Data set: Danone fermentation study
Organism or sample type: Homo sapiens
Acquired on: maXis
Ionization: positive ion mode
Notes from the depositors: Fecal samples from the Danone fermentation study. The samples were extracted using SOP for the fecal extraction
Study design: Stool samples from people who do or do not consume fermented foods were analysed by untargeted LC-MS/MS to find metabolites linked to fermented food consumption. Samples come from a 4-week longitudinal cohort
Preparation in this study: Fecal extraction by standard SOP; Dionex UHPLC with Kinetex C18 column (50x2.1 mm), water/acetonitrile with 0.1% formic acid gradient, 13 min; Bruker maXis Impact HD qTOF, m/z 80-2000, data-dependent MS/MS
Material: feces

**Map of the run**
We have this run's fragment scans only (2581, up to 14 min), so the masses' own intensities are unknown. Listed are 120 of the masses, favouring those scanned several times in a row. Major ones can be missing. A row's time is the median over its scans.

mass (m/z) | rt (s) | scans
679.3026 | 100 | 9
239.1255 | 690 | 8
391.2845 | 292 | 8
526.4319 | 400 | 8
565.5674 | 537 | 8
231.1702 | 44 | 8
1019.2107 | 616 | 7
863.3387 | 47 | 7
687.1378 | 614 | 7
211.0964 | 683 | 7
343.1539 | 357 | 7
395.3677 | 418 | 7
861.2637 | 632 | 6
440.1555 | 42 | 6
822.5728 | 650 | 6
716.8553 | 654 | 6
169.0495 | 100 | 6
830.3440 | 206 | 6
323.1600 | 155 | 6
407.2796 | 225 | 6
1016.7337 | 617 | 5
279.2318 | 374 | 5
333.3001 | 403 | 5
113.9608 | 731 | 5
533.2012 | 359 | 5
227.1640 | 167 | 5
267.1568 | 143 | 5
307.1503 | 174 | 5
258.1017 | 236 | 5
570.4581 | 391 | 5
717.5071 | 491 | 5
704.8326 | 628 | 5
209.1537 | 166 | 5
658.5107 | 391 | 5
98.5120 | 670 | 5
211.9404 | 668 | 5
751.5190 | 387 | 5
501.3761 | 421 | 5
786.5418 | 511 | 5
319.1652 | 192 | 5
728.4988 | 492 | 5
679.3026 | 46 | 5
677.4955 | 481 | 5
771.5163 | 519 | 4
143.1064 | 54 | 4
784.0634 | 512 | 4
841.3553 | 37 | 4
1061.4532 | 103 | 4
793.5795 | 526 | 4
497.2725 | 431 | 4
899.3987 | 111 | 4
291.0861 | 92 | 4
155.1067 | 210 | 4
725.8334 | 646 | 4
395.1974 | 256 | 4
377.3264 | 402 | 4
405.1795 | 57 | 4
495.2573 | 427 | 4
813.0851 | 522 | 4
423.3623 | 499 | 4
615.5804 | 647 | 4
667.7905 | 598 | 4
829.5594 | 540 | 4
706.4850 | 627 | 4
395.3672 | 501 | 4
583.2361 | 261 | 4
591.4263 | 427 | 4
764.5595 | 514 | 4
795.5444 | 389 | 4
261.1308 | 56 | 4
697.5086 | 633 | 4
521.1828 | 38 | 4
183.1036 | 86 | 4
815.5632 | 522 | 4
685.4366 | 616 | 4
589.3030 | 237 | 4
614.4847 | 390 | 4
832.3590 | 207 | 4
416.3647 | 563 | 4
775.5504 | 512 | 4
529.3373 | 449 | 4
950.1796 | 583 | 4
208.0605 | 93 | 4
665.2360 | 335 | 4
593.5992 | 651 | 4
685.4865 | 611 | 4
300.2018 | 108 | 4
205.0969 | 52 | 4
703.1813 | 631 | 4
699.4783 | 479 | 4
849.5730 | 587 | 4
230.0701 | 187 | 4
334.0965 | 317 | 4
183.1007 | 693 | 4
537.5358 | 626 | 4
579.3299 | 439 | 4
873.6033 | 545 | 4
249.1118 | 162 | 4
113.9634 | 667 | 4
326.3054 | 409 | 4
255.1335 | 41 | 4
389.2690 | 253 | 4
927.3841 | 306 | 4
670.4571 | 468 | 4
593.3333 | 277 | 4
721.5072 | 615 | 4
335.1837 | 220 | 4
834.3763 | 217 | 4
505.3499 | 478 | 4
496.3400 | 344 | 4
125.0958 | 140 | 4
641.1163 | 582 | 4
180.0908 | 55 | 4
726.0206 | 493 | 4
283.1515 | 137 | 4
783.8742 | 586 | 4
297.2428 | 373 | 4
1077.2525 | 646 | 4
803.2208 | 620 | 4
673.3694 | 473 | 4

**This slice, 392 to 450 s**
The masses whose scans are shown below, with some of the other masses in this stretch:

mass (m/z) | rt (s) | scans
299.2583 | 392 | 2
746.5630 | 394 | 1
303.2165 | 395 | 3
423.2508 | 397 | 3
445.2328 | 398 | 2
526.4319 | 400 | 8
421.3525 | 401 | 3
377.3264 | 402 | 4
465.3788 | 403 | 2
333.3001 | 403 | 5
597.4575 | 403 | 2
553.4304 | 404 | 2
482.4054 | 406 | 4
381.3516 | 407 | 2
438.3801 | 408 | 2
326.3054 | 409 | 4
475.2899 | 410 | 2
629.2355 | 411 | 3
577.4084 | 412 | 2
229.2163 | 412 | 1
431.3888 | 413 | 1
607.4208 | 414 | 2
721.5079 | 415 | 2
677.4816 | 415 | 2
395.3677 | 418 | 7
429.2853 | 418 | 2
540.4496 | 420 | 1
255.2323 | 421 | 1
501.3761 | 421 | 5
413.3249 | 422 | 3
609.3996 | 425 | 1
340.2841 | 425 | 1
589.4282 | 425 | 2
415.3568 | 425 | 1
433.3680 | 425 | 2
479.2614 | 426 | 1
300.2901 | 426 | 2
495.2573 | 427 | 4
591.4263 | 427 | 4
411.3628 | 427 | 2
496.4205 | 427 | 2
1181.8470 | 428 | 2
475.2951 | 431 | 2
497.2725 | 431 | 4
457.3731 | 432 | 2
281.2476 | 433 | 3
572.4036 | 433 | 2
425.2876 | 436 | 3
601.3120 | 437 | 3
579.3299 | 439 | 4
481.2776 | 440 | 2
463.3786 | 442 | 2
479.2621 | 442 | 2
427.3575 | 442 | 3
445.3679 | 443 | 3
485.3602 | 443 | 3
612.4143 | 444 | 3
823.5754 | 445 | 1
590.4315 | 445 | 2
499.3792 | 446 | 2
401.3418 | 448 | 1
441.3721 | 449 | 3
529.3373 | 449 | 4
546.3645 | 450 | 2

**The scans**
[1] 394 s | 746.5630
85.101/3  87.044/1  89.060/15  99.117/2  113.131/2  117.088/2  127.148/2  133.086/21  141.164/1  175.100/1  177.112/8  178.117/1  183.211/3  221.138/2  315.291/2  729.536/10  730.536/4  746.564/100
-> C37H80NO13+; most likely C37H76O13 as [M+NH4]+. No structure assigned. Class: Organooxygen compounds.
Candidates for C37H76O13 [M+NH4]+, with the chance of each: CCCCCCCCCCCCCOCCOCCOCCOCCOCCOCCOCCOCCOCCOCCOCCOCCO 0.34; CC(C)CCCCCCCCCCOCCOCCOCCOCCOCCOCCOCCOCCOCCOCCOCCOCCO 0.06; not listed 0.60
Annotated peaks: 85.101 C6H13+; 87.044 C4H7O2+; 89.060 C4H9O2+; 99.117 C7H15+; 113.131 C8H17+; 127.148 C9H19+; 133.086 C6H13O3+; 141.164 C10H21+; 177.112 C8H17O4+; 221.138 C10H21O5+; 746.564 precursor

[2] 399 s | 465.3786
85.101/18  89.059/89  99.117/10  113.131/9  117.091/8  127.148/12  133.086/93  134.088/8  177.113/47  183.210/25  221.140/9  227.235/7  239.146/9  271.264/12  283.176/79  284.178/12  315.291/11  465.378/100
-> C25H53O7+; most likely C25H52O7 as [M+H]+. No structure assigned.
Candidates for C25H52O7 [M+H]+, with the chance of each: CCCCCCCCCCCCCOCCOCCOCCOCCOCCOCCO 0.34; CC(C)CCCCCCCCCCOCCOCCOCCOCCOCCOCCO 0.13; not listed 0.53
Annotated peaks: 85.101 C6H13+; 99.117 C7H15+; 117.091 C6H13O2+; 127.148 C9H19+; 183.210 C13H27+; 465.378 precursor

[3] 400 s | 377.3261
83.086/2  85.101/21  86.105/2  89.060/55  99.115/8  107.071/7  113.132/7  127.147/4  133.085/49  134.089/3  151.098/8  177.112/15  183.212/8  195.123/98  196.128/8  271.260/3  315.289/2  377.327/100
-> C21H45O5+; most likely C21H44O5 as [M+H]+. No structure assigned. Class: Organooxygen compounds.
Candidates for C21H44O5 [M+H]+, with the chance of each: 2-[2-[2-(2-tridecoxyethoxy)ethoxy]ethoxy]ethanol, CCCCCCCCCCCCCOCCOCCOCCOCCO 0.43; 2-[2-[2-[2-(11-methyldodecoxy)ethoxy]ethoxy]ethoxy]ethanol, CC(C)CCCCCCCCCCOCCOCCOCCOCCO 0.05; not listed 0.52
Annotated peaks: 85.101 C6H13+; 107.071 C4H11O3+; 113.132 C8H17+; 195.123 C8H19O5+; 377.327 precursor

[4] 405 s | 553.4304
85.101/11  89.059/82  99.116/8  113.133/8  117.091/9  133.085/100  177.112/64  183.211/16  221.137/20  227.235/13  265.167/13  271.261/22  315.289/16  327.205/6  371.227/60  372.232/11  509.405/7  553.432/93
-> C29H61O9+; most likely C29H60O9 as [M+H]+. No structure assigned. Class: Organooxygen compounds.
Candidates for C29H60O9 [M+H]+, with the chance of each: CCCCCCCCCCCCCOCCOCCOCCOCCOCCOCCOCCOCCO 0.36; CC(C)CCCCCCCCCCOCCOCCOCCOCCOCCOCCOCCOCCO 0.05; not listed 0.59
Annotated peaks: 85.101 C6H13+; 89.059 C4H9O2+; 99.116 C7H15+; 113.133 C8H17+; 117.091 C6H13O2+; 133.085 C6H13O3+; 177.112 C8H17O4+; 183.211 C13H27+; 221.137 C10H21O5+; 315.289 C19H39O3+; 371.227 C16H35O9+; 553.432 precursor

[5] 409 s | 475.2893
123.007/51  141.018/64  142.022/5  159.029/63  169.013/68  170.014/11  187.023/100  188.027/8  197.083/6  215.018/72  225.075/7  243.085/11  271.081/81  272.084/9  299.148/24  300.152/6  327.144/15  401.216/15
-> C24H43O9+; most likely C24H42O9 as [M+H]+. No structure assigned. Class: Carboxylic acids and derivatives.
Candidates for C24H42O9 [M+H]+, with the chance of each: CCCCOC(=O)CC(C(=O)OCCCC)C(C(=O)OCCCC)C(O)C(=O)OCCCC (in silico) 0.15; not listed 0.85
Annotated peaks: 141.018 C6H5O4+; 159.029 C6H7O5+; 169.013 C7H5O5+; 187.023 C7H7O6+; 215.018 C8H7O7+; 225.075 C11H13O5+; 243.085 C11H15O6+; 299.148 C15H23O6+; 401.216 C20H33O8+ (loss of C4H10O)

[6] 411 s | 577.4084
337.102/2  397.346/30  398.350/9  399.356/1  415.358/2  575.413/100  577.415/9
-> Tentative composition C34H57O7+. A better scan would help confirm this. Some main peaks are unassigned, so the spectrum may be mixed.

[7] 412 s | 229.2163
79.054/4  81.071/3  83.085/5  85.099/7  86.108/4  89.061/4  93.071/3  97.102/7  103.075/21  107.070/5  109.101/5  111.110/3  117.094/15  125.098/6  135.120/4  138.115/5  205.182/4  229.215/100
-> Composition C14H29O2+; not identified further.

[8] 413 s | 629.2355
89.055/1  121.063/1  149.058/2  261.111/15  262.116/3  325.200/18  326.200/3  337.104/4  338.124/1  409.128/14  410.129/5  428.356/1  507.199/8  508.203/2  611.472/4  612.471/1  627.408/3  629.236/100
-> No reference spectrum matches. No confident formula.

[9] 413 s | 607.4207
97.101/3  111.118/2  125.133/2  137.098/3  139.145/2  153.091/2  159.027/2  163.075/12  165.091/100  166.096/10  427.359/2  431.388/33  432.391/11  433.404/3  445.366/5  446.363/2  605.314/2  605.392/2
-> C35H59O8+; most likely C35H58O8 as [M+H]+. No structure assigned. Class: Prenol lipids.
Candidates for C35H58O8 [M+H]+, with the chance of each: Cc1c(C)c2c(c(C)c1OC1OC(C(=O)O)C(O)C(O)C1O)CCC(C)(CCCC(C)CCCC(C)CCCC(C)C)O2 (in silico) 0.20; not listed 0.80
Annotated peaks: 163.075 C10H11O2+; 165.091 C10H13O2+; 431.388 C29H51O2+; 445.366 C29H49O3+

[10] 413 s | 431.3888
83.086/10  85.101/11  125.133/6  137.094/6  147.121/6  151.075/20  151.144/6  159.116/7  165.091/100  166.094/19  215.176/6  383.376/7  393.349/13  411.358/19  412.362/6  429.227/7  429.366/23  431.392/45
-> Composition C29H51O2+; not identified further.
Annotated peaks: 83.086 C6H11+; 85.101 C6H13+; 125.133 C9H17+; 151.075 C9H11O2+; 159.116 C12H15+; 165.091 C10H13O2+; 431.392 precursor

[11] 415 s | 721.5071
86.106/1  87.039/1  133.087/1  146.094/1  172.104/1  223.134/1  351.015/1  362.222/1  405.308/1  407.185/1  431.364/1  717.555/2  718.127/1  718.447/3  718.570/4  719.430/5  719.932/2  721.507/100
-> Tentative composition C36H74NaO12+. Another ion of the same compound would help confirm this.

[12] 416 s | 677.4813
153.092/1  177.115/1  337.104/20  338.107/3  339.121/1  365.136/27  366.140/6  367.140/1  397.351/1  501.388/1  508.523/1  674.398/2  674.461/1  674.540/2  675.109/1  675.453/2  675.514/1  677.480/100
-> Tentative composition C34H70NaO11+. Another ion of the same compound would help confirm this.

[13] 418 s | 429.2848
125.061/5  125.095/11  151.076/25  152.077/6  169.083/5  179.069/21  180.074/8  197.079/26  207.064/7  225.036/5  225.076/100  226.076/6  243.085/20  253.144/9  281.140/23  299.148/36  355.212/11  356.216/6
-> Composition C23H41O7+; not identified further. A better scan would help confirm this.

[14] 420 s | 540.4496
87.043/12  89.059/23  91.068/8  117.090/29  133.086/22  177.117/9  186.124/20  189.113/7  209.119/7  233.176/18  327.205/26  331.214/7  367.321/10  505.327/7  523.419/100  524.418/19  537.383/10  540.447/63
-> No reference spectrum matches. No confident formula. Fragments with one fitting formula: 133.086 C6H13O3+, 117.090 C6H13O2+, 87.043 C4H7O2+. Often a marker: 133.086 (polyethylene glycol unit); isomers are possible.

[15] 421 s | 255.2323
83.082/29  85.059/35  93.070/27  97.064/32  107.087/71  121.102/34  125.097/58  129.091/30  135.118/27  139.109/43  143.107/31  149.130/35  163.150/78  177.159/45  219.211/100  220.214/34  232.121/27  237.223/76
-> Composition C16H31O2+; not identified further. Some main peaks are unassigned, so the spectrum may be mixed.

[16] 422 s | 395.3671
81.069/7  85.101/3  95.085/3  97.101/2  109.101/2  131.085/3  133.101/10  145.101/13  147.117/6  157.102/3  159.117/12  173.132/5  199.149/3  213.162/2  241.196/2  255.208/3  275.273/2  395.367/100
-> Tentative composition C29H47+.
Candidates, with the chance of each: Ikshusterol, CCC(CCC(C)C1CCC2C3C(O)C=C4CC(O)CCC4(C)C3CCC12C)C(C)C as [M+H-2H2O]+ 0.19; Stigmast-4-ene-3,6-diol, CCC(CCC(C)C1CCC2C3CC(O)C4=CC(O)CCC4(C)C3CCC12C)C(C)C as [M+H-2H2O]+ 0.04; CCC(CCC(C)C1CCC2C3C=CC4=CC=CCC4(C)C3CCC12C)C(C)C as [M+H]+ 0.04; not listed 0.73
Annotated peaks: 81.069 C6H9+; 85.101 C6H13+; 95.085 C7H11+; 97.101 C7H13+; 109.101 C8H13+; 131.085 C10H11+; 133.101 C10H13+; 145.101 C11H13+; 147.117 C11H15+; 157.102 C12H13+; 159.117 C12H15+; 173.132 C13H17+; 213.162 C16H21+; 275.273 C20H35+; 395.367 precursor

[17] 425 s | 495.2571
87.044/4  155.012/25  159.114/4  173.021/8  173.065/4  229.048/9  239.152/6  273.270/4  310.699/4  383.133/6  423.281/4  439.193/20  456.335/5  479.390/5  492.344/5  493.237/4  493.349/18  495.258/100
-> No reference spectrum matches. No confident formula. Neutral losses: C4H8 to 439.193. Fragments with one fitting formula: 87.044 C4H7O2+.

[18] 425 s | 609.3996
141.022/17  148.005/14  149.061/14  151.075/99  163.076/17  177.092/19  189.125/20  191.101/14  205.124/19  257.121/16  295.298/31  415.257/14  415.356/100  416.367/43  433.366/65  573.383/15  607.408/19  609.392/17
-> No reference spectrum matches. No confident formula. Neutral losses: C6H8O6 to 433.366. Fragments with one fitting formula: 151.075 C9H11O2+.

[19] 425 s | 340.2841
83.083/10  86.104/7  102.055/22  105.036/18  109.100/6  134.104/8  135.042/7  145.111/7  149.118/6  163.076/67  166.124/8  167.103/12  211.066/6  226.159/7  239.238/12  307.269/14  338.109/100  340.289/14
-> Composition C20H38NO3+; not identified further. A better scan would help confirm this.

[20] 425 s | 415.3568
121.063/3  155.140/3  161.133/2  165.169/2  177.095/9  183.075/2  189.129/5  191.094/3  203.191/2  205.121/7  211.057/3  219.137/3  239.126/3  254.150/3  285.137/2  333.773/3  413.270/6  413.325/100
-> Tentative composition C28H47O2+. May be an in-source fragment. Some main peaks are unassigned, so the spectrum may be mixed.

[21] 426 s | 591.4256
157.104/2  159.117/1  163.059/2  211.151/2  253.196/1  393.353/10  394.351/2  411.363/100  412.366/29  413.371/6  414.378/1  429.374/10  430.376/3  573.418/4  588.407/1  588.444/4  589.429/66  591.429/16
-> Tentative composition C35H59O7+. A better scan would help confirm this.

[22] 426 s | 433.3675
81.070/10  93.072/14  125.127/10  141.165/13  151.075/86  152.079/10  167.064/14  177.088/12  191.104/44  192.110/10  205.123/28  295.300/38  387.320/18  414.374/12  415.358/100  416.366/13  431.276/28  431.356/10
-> Composition C28H49O3+; not identified further.

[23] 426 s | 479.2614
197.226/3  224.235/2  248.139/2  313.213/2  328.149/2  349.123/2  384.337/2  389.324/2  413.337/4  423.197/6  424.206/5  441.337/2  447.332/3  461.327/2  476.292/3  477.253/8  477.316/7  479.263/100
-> Tentative composition C24H40NaO8+.

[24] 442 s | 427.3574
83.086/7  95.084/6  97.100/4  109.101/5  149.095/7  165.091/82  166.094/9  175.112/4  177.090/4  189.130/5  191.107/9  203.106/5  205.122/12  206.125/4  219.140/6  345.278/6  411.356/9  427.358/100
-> Composition C29H47O2+; not identified further. Class: Prenol lipids.
Candidates for C29H46O2 [M+H]+, with the chance of each: CC(C)=CCCC(C)=CCCC(C)CCCC1(C)CCc2c(C)c(O)c(C)c(C)c2O1 0.46; CC(C)=CCCC(C)=CCCC(C)=CCCC(C)CCc1c(C)c(O)c(C)c(C)c1O 0.06; not listed 0.48
Annotated peaks: 95.084 C7H11+; 97.100 C7H13+; 109.101 C8H13+; 149.095 C10H13O+; 165.091 C10H13O2+; 177.090 C11H13O2+; 191.107 C12H15O2+; 203.106 C13H15O2+; 205.122 C13H17O2+; 345.278 C23H37O2+ (loss of C6H10); 427.358 precursor

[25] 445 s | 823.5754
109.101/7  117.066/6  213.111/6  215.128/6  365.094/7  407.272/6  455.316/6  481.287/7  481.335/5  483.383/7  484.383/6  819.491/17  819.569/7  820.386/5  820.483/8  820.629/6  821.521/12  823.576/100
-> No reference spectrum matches. No confident formula. Fragments with one fitting formula: 109.101 C8H13+.

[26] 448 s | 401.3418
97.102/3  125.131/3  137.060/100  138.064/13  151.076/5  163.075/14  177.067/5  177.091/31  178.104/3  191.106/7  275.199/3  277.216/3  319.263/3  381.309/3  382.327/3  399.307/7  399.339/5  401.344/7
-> Composition C27H45O2+; not identified further.
Annotated peaks: 137.060 C8H9O2+; 163.075 C10H11O2+; 177.091 C11H13O2+; 191.106 C12H15O2+

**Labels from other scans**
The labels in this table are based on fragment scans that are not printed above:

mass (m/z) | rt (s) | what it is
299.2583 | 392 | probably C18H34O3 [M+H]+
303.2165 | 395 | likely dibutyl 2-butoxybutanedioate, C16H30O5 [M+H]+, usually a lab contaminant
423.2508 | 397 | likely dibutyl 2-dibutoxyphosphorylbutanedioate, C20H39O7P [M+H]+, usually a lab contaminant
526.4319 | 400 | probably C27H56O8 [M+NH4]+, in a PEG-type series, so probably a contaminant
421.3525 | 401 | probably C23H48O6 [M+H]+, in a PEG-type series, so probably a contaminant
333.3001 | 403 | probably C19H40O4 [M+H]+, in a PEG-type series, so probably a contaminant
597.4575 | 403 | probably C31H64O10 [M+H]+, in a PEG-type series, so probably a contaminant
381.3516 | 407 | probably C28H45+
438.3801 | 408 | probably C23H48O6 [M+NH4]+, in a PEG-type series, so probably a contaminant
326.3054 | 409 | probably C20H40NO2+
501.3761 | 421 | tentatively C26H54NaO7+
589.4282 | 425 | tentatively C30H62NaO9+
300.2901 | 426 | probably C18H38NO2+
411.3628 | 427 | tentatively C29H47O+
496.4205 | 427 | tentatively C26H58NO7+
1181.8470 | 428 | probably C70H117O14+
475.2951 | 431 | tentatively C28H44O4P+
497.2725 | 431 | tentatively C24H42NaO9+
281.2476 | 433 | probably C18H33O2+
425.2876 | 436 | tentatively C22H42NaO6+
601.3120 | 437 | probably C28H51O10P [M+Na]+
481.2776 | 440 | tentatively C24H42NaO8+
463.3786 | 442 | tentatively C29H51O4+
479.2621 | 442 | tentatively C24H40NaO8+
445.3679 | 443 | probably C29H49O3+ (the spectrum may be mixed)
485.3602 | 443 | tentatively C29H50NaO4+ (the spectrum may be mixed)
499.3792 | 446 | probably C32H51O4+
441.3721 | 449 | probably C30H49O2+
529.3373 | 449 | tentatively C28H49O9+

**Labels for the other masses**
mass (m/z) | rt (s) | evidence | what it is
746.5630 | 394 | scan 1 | probably C37H76O13 [M+NH4]+, in a PEG-type series, so probably a contaminant
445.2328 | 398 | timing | probably [M+Na]+ of the molecule that gives 423.2508 (likely dibutyl 2-dibutoxyphosphorylbutanedioate), usually a lab contaminant
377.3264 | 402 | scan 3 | probably C21H44O5 [M+H]+, in a PEG-type series, so probably a contaminant
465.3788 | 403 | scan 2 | probably C25H52O7 [M+H]+, in a PEG-type series, so probably a contaminant
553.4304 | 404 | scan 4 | probably C29H60O9 [M+H]+, in a PEG-type series, so probably a contaminant
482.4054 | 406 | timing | probably [M+NH4]+ of the molecule that gives 465.3788 (C25H52O7), in a PEG-type series, so probably a contaminant
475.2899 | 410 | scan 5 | probably C24H42O9 [M+H]+
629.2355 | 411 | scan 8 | unknown
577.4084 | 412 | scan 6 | tentatively C34H57O7+ (the spectrum may be mixed)
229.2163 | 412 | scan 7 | probably C14H29O2+
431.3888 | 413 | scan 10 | C29H51O2+
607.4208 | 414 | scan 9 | probably C35H58O8 [M+H]+
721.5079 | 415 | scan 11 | tentatively C36H74NaO12+
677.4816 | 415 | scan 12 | tentatively C34H70NaO11+
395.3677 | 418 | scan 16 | tentatively C29H47+
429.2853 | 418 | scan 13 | probably C23H41O7+
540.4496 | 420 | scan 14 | unknown
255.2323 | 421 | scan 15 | probably C16H31O2+ (the spectrum may be mixed)
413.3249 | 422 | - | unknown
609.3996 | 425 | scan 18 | unknown
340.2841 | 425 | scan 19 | probably C20H38NO3+
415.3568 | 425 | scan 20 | tentatively C28H47O2+ (the spectrum may be mixed)
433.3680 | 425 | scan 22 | probably C28H49O3+
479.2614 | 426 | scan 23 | tentatively C24H40NaO8+
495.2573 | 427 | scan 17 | unknown
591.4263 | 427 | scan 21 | tentatively C35H59O7+
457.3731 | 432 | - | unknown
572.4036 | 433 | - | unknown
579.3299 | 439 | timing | probably [M+H]+ of the molecule that gives 601.3120 (C28H51O10P)
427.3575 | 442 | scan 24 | C29H47O2+
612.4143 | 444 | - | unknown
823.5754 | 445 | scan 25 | unknown
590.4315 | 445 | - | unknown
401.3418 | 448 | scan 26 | C27H45O2+
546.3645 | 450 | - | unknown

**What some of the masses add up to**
- At 397 s, 2 masses probably come from one molecule, likely dibutyl 2-dibutoxyphosphorylbutanedioate (C20H39O7P), usually a lab contaminant: 423.2508 [M+H]+ and 445.2328 [M+Na]+.
- At 403 s, 2 masses probably come from one molecule, C25H52O7, in a PEG-type series, so probably a contaminant: 465.3788 [M+H]+ and 482.4054 [M+NH4]+.
- At 437 s, 2 masses probably come from one molecule, C28H51O10P: 601.3120 [M+Na]+ and 579.3299 [M+H]+.